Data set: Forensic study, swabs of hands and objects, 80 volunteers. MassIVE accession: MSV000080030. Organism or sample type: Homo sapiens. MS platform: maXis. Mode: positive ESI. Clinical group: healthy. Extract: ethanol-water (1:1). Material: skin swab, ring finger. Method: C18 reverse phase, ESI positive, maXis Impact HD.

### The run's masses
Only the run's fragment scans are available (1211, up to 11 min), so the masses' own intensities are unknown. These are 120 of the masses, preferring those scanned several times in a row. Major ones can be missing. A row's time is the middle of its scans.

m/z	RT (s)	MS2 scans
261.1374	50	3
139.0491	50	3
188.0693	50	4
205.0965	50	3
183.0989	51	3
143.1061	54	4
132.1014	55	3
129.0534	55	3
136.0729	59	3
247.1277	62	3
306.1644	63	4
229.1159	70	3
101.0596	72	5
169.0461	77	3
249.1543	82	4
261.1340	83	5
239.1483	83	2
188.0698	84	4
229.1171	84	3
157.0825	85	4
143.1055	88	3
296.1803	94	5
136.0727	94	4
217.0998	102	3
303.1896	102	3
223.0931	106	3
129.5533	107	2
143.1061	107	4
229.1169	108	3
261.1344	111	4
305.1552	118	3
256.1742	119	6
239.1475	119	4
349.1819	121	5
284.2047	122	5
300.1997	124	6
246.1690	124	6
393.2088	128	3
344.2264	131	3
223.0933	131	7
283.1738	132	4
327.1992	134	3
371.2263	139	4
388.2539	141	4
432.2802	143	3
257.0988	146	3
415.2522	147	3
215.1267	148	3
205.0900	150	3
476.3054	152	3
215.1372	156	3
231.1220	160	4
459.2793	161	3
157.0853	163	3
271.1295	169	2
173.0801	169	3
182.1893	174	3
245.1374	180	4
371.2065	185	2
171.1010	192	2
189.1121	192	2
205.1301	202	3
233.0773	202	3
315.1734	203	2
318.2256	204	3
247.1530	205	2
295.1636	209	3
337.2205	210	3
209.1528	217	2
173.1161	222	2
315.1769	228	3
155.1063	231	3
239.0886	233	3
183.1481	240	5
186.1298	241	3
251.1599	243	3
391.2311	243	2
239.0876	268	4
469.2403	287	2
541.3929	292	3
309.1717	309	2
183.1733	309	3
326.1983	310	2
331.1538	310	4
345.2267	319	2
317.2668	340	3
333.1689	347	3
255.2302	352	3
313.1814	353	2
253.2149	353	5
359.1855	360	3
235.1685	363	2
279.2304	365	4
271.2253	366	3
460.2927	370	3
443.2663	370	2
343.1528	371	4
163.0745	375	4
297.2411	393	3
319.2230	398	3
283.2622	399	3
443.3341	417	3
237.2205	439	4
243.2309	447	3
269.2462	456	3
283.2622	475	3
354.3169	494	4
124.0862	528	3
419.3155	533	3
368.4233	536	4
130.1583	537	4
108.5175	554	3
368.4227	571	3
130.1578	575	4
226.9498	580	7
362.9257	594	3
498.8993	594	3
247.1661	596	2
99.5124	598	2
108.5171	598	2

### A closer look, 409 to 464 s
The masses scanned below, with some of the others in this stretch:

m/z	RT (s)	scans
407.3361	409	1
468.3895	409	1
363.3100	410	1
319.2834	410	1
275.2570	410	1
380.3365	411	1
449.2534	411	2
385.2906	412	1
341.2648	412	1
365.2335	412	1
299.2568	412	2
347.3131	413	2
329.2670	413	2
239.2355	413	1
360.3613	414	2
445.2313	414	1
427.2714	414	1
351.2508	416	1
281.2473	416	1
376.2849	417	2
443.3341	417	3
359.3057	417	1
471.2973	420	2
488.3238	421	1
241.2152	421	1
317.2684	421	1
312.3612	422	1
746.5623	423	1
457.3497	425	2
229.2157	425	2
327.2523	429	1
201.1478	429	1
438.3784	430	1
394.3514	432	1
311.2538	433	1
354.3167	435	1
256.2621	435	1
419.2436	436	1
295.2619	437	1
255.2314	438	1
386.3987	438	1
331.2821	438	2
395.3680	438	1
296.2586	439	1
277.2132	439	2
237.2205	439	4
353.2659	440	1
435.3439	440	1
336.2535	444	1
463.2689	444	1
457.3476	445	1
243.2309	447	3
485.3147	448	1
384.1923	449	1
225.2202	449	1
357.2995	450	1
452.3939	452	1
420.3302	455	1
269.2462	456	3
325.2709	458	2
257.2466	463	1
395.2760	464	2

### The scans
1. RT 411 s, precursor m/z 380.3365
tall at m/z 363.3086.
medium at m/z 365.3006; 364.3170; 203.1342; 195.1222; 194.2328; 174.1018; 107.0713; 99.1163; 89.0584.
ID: Likely 3,6,9,12-Tetraoxatetracosan-1-ol, CCCCCCCCCCCCOCCOCCOCCOCCO or a close isomer (C20H42O5, [M+NH4]+). Much of the strong signal is not assigned to this ion.

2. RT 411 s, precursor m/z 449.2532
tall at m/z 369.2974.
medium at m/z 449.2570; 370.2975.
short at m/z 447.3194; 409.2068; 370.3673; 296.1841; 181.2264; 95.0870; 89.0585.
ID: Likely formula C20H42O7S ([M+Na]+, ion C20H42NaO7S+). (p = 0.74).
Candidates for C20H42O7S [M+Na]+, with the chance of each: 2-[2-(2-tetradecoxyethoxy)ethoxy]ethyl hydrogen sulfate, CCCCCCCCCCCCCCOCCOCCOCCOS(=O)(=O)O, p=45%; 1,1,1-triethoxytetradecan-2-yl hydrogen sulfate, CCCCCCCCCCCCC(OS(=O)(=O)O)C(OCC)(OCC)OCC, p=4%; 1-[2-(2-dodecoxyethoxy)ethoxy]butan-2-yl hydrogen sulfate, CCCCCCCCCCCCOCCOCCOCC(CC)OS(=O)(=O)O, p=3%; none of these, p=48%
Peak assignments: 449.2570: C20H42NaO7S+ precursor; 369.2974: C20H42NaO4+; 89.0585: C4H9O2+

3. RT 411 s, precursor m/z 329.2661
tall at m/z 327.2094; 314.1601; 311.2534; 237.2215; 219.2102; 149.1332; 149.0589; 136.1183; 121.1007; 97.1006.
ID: Likely the lipid MG 16:1 (C19H36O4, [M+H]+).

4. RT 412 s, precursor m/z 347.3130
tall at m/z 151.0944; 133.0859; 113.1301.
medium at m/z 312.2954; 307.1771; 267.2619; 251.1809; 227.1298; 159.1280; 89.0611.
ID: Tentative composition C20H43O4+. A better scan would help confirm this. Much of the strong signal is not assigned to this ion.

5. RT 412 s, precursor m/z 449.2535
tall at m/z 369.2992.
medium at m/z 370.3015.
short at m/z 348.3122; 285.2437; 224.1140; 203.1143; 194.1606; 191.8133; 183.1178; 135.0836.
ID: The ion is C20H42NaO7S+. A better scan would help confirm this.

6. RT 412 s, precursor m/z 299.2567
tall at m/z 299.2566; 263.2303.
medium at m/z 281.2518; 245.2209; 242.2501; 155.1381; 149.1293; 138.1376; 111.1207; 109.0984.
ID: The ion is C18H35O3+. Much of the strong signal is not assigned to this ion.

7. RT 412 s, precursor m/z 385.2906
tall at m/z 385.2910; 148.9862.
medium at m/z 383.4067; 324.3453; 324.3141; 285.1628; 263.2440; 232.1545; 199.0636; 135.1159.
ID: Appears at about the same time as scan 1, and together they fit one molecule, C20H42O5, as [M+NH4]+ there and [M+Na]+ here. That would make the ion C20H42NaO5+.

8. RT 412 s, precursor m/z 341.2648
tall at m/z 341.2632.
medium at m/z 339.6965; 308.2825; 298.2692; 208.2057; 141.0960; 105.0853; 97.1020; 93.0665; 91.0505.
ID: The ion is C18H38NaO4+. Another ion of the same compound would help confirm this.

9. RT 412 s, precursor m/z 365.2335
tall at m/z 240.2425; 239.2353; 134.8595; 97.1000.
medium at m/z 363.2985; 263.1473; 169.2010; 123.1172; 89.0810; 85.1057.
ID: Tentative composition C21H33O5+. The call may need more than this one scan. Much of the strong signal is not assigned to this ion.

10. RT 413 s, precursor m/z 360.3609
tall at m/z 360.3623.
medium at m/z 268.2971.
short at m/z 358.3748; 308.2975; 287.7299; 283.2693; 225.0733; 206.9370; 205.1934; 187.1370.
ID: The ion is C25H46N+. A better scan would help confirm this.

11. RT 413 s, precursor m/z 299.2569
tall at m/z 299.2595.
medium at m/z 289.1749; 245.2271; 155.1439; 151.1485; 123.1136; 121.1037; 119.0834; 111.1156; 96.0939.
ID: The ion is C18H35O3+. Much of the strong signal is not assigned to this ion.

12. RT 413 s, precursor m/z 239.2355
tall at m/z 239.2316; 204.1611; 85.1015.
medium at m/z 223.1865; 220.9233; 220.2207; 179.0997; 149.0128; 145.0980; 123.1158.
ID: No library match. No formula scored well. Fragments with one fitting formula: 123.1158 C9H15+, 85.1015 C6H13+.

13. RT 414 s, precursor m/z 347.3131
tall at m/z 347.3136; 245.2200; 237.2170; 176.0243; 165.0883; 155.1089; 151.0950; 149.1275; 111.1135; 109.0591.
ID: The ion is C20H43O4+. A better scan would help confirm this. Much of the strong signal is not assigned to this ion.

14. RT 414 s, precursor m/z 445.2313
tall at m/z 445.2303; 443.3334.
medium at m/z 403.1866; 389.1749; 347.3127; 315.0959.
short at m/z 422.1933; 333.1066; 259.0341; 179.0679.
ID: The ion is C20H39NaO7P+. Another ion of the same compound would help confirm this.

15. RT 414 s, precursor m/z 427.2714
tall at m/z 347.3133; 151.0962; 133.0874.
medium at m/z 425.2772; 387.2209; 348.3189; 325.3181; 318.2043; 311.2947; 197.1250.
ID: Appears at about the same time as scan 2, and together they fit one molecule, C20H42O7S, as [M+Na]+ there and [M+H]+ here. The ion is then C20H43O7S+.

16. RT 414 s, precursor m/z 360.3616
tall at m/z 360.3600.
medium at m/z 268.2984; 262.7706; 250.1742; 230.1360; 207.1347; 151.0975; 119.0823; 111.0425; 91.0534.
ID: Tentatively Cetalkonium, CCCCCCCCCCCCCCCC[N+](C)(C)Cc1ccccc1 or a related isomer (C25H46N, [M]+). Much of the strong signal is not assigned to this ion.

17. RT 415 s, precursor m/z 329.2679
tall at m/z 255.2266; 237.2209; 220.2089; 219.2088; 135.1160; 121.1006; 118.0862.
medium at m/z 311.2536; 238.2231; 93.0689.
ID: Likely the lipid MG 16:1 (C19H36O4, [M+H]+). Much of the strong signal is not assigned to this ion.

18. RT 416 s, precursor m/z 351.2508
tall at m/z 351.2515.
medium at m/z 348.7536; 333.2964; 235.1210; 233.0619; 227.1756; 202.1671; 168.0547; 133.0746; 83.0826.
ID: Comes out with scan 3, and the two masses fit one molecule, C19H36O4, as [M+H]+ there and [M+Na]+ here. The ion is then C19H36NaO4+.

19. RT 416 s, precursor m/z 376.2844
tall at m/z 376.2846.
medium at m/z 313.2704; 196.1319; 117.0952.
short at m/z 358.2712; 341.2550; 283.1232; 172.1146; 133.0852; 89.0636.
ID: Tentative composition C23H38NO3+.

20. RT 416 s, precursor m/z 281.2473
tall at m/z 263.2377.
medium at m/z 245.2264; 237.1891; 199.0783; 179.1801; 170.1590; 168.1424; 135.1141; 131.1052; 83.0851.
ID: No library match. No formula scored well. Neutral losses: H2O to 263.2377, 2 H2O to 245.2264. Fragments with one fitting formula: 83.0851 C6H11+.

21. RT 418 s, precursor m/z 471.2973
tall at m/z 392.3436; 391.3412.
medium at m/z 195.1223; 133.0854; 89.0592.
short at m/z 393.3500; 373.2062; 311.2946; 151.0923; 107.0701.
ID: Tentative composition C22H47O8S+. (p = 0.57).
Candidates for C22H46O8S [M+H]+, with the chance of each: CCCCCCCCCCCCCCOCCOCCOCCOCCOS(=O)(=O)O, p=38%; CCCCCCCCCCCCOCCOCCOCCOCC(CC)OS(=O)(=O)O, p=7%; CCCCCCCCCCOCCCOCCCOCCCOCCCOS(=O)(=O)O, p=4%; none of these, p=51%
Peak assignments: 391.3412: C22H47O5+; 311.2946: C20H39O2+; 195.1223: C8H19O5+; 133.0854: C6H13O3+; 107.0701: C4H11O3+; 89.0592: C4H9O2+

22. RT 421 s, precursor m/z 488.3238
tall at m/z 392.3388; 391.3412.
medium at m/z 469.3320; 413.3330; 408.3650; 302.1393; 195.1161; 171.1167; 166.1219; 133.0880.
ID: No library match. No formula scored well. Neutral losses: SO3 to 408.3650. Fragments with one fitting formula: 171.1167 C13H15+.

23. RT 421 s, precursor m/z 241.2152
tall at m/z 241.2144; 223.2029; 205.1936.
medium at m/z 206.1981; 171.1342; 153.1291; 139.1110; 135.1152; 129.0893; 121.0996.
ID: The ion is C15H29O2+. A better scan would help confirm this.

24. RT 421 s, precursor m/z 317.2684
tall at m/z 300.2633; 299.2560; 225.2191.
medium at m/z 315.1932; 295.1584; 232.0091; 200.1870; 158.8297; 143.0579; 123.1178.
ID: The ion is C18H37O4+. Much of the strong signal is not assigned to this ion.

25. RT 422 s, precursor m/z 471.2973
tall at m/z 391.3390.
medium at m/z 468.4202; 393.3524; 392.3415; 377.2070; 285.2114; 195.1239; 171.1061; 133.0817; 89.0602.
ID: The ion is C22H47O8S+. A better scan would help confirm this.

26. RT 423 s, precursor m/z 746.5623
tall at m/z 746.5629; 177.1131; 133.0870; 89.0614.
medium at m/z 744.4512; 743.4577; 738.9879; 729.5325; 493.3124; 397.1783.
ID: Tentative composition C37H80NO13+.

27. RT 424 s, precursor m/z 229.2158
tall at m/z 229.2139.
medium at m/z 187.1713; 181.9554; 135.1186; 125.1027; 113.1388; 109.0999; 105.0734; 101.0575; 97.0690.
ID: Tentative composition C14H29O2+. Much of the strong signal is not assigned to this ion.

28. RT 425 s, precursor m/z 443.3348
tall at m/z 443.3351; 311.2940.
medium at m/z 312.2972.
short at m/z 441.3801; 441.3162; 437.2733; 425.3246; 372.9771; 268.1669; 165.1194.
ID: Tentative composition C25H47O6+. (p = 0.64).
Peak assignments: 443.3351: C25H47O6+ precursor; 425.3246: C25H45O5+; 311.2940: C20H39O2+; 268.1669: C15H24O4+•

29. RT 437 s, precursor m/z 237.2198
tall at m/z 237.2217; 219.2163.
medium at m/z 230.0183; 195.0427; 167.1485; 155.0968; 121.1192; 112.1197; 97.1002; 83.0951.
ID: Tentative composition C16H29O+. Much of the strong signal is not assigned to this ion.

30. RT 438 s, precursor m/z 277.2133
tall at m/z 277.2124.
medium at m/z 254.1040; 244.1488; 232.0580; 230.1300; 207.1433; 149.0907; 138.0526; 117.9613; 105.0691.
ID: The ion is C16H30NaO2+. Another ion of the same compound would help confirm this. Much of the strong signal is not assigned to this ion.

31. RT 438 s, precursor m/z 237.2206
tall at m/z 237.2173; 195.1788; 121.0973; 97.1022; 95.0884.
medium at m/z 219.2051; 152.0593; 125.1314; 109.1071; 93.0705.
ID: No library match. No formula scored well. Fragments with one fitting formula: 125.1314 C9H17+, 93.0705 C7H9+.

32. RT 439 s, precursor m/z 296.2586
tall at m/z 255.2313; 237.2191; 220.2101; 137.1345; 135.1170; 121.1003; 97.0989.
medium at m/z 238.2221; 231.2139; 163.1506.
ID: Tentative composition C18H34NO2+. Much of the strong signal is not assigned to this ion.

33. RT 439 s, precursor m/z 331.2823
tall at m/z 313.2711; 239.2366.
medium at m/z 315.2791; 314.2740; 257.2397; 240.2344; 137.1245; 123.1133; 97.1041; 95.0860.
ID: The ion is C19H39O4+. Much of the strong signal is not assigned to this ion.

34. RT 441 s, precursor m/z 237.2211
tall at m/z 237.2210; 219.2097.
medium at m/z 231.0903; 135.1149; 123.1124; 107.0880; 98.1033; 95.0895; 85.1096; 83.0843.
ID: The ion is C16H29O+. Much of the strong signal is not assigned to this ion.

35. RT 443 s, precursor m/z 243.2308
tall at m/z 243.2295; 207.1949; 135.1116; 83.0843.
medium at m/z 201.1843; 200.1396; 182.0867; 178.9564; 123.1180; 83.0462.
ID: Likely formula C15H30O2 ([M+H]+, ion C15H31O2+). Much of the strong signal is not assigned to this ion.

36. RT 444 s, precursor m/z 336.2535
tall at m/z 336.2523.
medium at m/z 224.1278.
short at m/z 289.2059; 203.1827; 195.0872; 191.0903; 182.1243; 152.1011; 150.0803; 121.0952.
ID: Tentative composition C20H34NO3+.

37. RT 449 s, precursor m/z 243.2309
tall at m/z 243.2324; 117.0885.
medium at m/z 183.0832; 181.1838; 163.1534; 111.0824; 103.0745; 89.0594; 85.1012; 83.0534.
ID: Likely formula C15H30O2 ([M+H]+, ion C15H31O2+). Much of the strong signal is not assigned to this ion.

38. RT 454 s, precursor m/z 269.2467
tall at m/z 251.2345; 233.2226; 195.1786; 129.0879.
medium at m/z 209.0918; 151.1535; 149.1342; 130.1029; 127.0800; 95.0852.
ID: The ion is C17H33O2+. Much of the strong signal is not assigned to this ion.

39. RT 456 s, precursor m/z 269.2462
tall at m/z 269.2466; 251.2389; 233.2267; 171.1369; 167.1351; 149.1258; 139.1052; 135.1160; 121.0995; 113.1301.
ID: The ion is C17H33O2+. Much of the strong signal is not assigned to this ion.

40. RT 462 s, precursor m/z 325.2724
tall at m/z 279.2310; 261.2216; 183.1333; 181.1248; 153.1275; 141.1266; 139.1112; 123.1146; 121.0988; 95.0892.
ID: Tentative composition C20H37O3+. Much of the strong signal is not assigned to this ion.

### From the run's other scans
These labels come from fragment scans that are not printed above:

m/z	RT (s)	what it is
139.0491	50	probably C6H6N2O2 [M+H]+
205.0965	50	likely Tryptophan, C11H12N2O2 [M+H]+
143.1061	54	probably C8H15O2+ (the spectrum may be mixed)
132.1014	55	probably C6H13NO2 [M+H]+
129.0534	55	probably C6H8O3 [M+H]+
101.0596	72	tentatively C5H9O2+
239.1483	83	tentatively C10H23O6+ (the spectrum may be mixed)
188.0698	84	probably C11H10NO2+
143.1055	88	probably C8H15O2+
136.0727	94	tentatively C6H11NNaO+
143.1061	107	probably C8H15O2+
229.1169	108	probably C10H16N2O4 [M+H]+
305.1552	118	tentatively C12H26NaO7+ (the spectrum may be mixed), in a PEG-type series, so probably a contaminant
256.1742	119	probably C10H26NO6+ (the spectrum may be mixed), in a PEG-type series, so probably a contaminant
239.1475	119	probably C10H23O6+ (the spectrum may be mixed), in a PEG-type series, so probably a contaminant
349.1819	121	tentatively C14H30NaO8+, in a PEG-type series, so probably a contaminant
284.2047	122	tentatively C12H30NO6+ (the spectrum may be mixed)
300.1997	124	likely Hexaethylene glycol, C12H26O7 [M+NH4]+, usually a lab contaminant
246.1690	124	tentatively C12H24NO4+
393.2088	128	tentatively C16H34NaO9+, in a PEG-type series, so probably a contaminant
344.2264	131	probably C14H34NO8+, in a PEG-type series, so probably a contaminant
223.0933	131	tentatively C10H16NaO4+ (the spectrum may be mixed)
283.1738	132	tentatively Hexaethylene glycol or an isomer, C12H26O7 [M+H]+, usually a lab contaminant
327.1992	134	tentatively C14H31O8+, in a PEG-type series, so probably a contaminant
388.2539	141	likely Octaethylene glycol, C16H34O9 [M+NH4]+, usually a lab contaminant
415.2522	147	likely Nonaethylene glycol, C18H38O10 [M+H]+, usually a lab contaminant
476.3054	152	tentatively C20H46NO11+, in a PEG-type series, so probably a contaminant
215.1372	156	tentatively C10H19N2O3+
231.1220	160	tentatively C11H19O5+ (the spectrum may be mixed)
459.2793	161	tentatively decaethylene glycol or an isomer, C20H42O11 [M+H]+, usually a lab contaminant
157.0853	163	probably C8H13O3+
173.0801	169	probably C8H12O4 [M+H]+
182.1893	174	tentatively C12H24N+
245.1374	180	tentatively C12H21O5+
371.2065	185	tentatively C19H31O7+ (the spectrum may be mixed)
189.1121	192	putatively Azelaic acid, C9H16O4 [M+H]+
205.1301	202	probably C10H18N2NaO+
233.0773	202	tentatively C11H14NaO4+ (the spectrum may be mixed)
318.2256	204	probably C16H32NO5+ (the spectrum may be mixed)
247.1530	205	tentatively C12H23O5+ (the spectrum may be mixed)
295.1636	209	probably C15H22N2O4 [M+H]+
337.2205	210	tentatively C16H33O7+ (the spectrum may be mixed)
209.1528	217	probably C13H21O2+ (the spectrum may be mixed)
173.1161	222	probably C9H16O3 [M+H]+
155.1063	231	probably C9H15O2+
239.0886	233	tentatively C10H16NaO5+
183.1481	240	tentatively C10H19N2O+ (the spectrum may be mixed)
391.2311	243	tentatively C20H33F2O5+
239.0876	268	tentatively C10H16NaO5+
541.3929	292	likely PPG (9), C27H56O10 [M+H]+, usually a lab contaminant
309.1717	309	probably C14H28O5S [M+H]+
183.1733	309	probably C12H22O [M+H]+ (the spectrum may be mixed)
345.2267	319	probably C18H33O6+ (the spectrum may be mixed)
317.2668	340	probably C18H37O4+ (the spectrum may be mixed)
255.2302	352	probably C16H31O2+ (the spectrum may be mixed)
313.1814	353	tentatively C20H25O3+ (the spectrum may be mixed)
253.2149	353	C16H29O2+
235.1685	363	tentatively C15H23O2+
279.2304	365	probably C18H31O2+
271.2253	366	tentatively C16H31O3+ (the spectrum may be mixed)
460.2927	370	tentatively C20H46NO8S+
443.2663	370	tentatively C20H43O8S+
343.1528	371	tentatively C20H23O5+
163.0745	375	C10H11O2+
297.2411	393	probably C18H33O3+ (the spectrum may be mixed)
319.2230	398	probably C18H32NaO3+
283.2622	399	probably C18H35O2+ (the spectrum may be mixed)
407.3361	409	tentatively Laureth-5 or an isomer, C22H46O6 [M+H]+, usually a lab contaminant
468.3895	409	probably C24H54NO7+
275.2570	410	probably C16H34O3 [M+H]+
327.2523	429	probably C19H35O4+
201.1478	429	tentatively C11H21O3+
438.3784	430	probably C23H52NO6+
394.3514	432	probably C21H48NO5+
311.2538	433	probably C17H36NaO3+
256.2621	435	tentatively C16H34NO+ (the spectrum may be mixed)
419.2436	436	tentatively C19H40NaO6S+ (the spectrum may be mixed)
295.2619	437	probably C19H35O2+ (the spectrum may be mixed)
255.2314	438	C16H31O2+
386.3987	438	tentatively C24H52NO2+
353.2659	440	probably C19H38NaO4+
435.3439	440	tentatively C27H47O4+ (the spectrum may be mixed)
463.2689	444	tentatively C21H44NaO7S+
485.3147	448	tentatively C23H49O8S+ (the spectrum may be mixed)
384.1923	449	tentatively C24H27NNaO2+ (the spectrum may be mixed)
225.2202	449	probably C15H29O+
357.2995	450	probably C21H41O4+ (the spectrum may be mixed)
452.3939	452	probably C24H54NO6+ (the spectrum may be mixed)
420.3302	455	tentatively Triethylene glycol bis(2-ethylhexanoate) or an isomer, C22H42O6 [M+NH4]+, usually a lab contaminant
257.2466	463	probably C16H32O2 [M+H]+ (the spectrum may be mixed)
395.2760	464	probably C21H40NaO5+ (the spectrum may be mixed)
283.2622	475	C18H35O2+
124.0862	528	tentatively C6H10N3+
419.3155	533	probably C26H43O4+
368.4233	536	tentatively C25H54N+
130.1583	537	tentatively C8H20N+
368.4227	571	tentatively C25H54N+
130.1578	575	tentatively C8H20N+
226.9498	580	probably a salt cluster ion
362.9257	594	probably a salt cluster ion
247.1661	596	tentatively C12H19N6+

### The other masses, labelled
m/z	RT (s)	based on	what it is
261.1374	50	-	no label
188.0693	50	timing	probably [M+H-NH3]+ of the molecule that gives 205.0965 (likely Tryptophan)
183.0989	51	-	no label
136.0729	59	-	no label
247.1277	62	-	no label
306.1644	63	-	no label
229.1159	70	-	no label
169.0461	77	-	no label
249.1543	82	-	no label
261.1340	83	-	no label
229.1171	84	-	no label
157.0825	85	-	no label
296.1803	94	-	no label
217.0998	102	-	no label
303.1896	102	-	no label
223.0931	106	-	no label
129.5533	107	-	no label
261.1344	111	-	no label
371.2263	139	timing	probably [M+H]+ of the molecule that gives 388.2539 (likely Octaethylene glycol), usually a lab contaminant
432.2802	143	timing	probably [M+NH4]+ of the molecule that gives 415.2522 (likely Nonaethylene glycol), usually a lab contaminant
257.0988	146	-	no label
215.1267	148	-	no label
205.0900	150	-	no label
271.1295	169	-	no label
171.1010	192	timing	probably [M+H-H2O]+ of the molecule that gives 189.1121 (putatively Azelaic acid)
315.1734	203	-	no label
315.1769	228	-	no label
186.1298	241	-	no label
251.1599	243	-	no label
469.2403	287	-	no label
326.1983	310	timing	probably [M+NH4]+ of the molecule that gives 309.1717 (C14H28O5S)
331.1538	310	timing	probably [M+Na]+ of the molecule that gives 309.1717 (C14H28O5S)
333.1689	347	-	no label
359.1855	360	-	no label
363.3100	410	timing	probably [M+H]+ of the molecule that gives 380.3365 (likely 3,6,9,12-Tetraoxatetracosan-1-ol or an isomer), usually a lab contaminant
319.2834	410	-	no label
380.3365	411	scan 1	likely 3,6,9,12-Tetraoxatetracosan-1-ol or an isomer, C20H42O5 [M+NH4]+ (the spectrum may be mixed), usually a lab contaminant
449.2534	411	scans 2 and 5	probably C20H42O7S [M+Na]+
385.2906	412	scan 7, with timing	probably [M+Na]+ of the molecule that gives 380.3365 (likely 3,6,9,12-Tetraoxatetracosan-1-ol or an isomer), usually a lab contaminant
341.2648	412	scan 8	probably C18H38NaO4+
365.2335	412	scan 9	tentatively C21H33O5+ (the spectrum may be mixed)
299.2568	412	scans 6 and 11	probably C18H35O3+ (the spectrum may be mixed)
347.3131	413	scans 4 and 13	tentatively C20H43O4+ (the spectrum may be mixed)
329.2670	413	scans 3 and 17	likely MG 16:1, C19H36O4 [M+H]+
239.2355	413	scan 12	no label
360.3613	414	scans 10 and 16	tentatively Cetalkonium or an isomer, C25H46N [M]+ (the spectrum may be mixed), usually a lab contaminant
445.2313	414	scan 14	probably C20H39NaO7P+
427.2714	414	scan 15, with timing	probably [M+H]+ of the molecule that gives 449.2534 (C20H42O7S)
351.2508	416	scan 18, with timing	probably [M+Na]+ of the molecule that gives 329.2670 (likely MG 16:1)
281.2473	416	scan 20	no label
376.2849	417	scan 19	tentatively C23H38NO3+
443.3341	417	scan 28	tentatively C25H47O6+
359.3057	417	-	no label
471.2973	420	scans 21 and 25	tentatively C22H47O8S+
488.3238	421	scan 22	no label
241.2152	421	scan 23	probably C15H29O2+
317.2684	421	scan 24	probably C18H37O4+ (the spectrum may be mixed)
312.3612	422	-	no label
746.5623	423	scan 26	tentatively C37H80NO13+
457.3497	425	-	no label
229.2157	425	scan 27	tentatively C14H29O2+ (the spectrum may be mixed)
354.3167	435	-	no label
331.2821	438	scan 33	probably C19H39O4+ (the spectrum may be mixed)
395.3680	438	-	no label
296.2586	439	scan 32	tentatively C18H34NO2+ (the spectrum may be mixed)
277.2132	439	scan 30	probably C16H30NaO2+ (the spectrum may be mixed)
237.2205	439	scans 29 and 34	tentatively C16H29O+ (the spectrum may be mixed)
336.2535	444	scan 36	tentatively C20H34NO3+
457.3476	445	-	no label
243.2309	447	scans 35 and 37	probably C15H30O2 [M+H]+ (the spectrum may be mixed)
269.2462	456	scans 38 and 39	probably C17H33O2+ (the spectrum may be mixed)
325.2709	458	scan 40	tentatively C20H37O3+ (the spectrum may be mixed)
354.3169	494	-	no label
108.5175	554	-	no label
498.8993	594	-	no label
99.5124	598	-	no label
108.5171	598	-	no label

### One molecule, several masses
- At 50 s, 2 masses probably come from one molecule, likely Tryptophan (C11H12N2O2): 205.0965 [M+H]+ and 188.0693 [M+H-NH3]+.
- At 141 s, 2 masses probably come from one molecule, likely Octaethylene glycol (C16H34O9), usually a lab contaminant: 388.2539 [M+NH4]+ and 371.2263 [M+H]+.
- At 147 s, 2 masses probably come from one molecule, likely Nonaethylene glycol (C18H38O10), usually a lab contaminant: 415.2522 [M+H]+ and 432.2802 [M+NH4]+.
- At 192 s, 2 masses probably come from one molecule, putatively Azelaic acid (C9H16O4): 189.1121 [M+H]+ and 171.1010 [M+H-H2O]+.
- At 309 s, 3 masses probably come from one molecule, C14H28O5S: 309.1717 [M+H]+, 331.1538 [M+Na]+ and 326.1983 [M+NH4]+.
- At 411 s, 3 masses probably come from one molecule, likely 3,6,9,12-Tetraoxatetracosan-1-ol or an isomer (C20H42O5), usually a lab contaminant: 380.3365 [M+NH4]+, 363.3100 [M+H]+ and 385.2906 [M+Na]+.
- At 411 s, 2 masses probably come from one molecule, C20H42O7S: 449.2534 [M+Na]+ and 427.2714 [M+H]+.
- At 413 s, 2 masses probably come from one molecule, likely MG 16:1 (C19H36O4): 329.2670 [M+H]+ and 351.2508 [M+Na]+.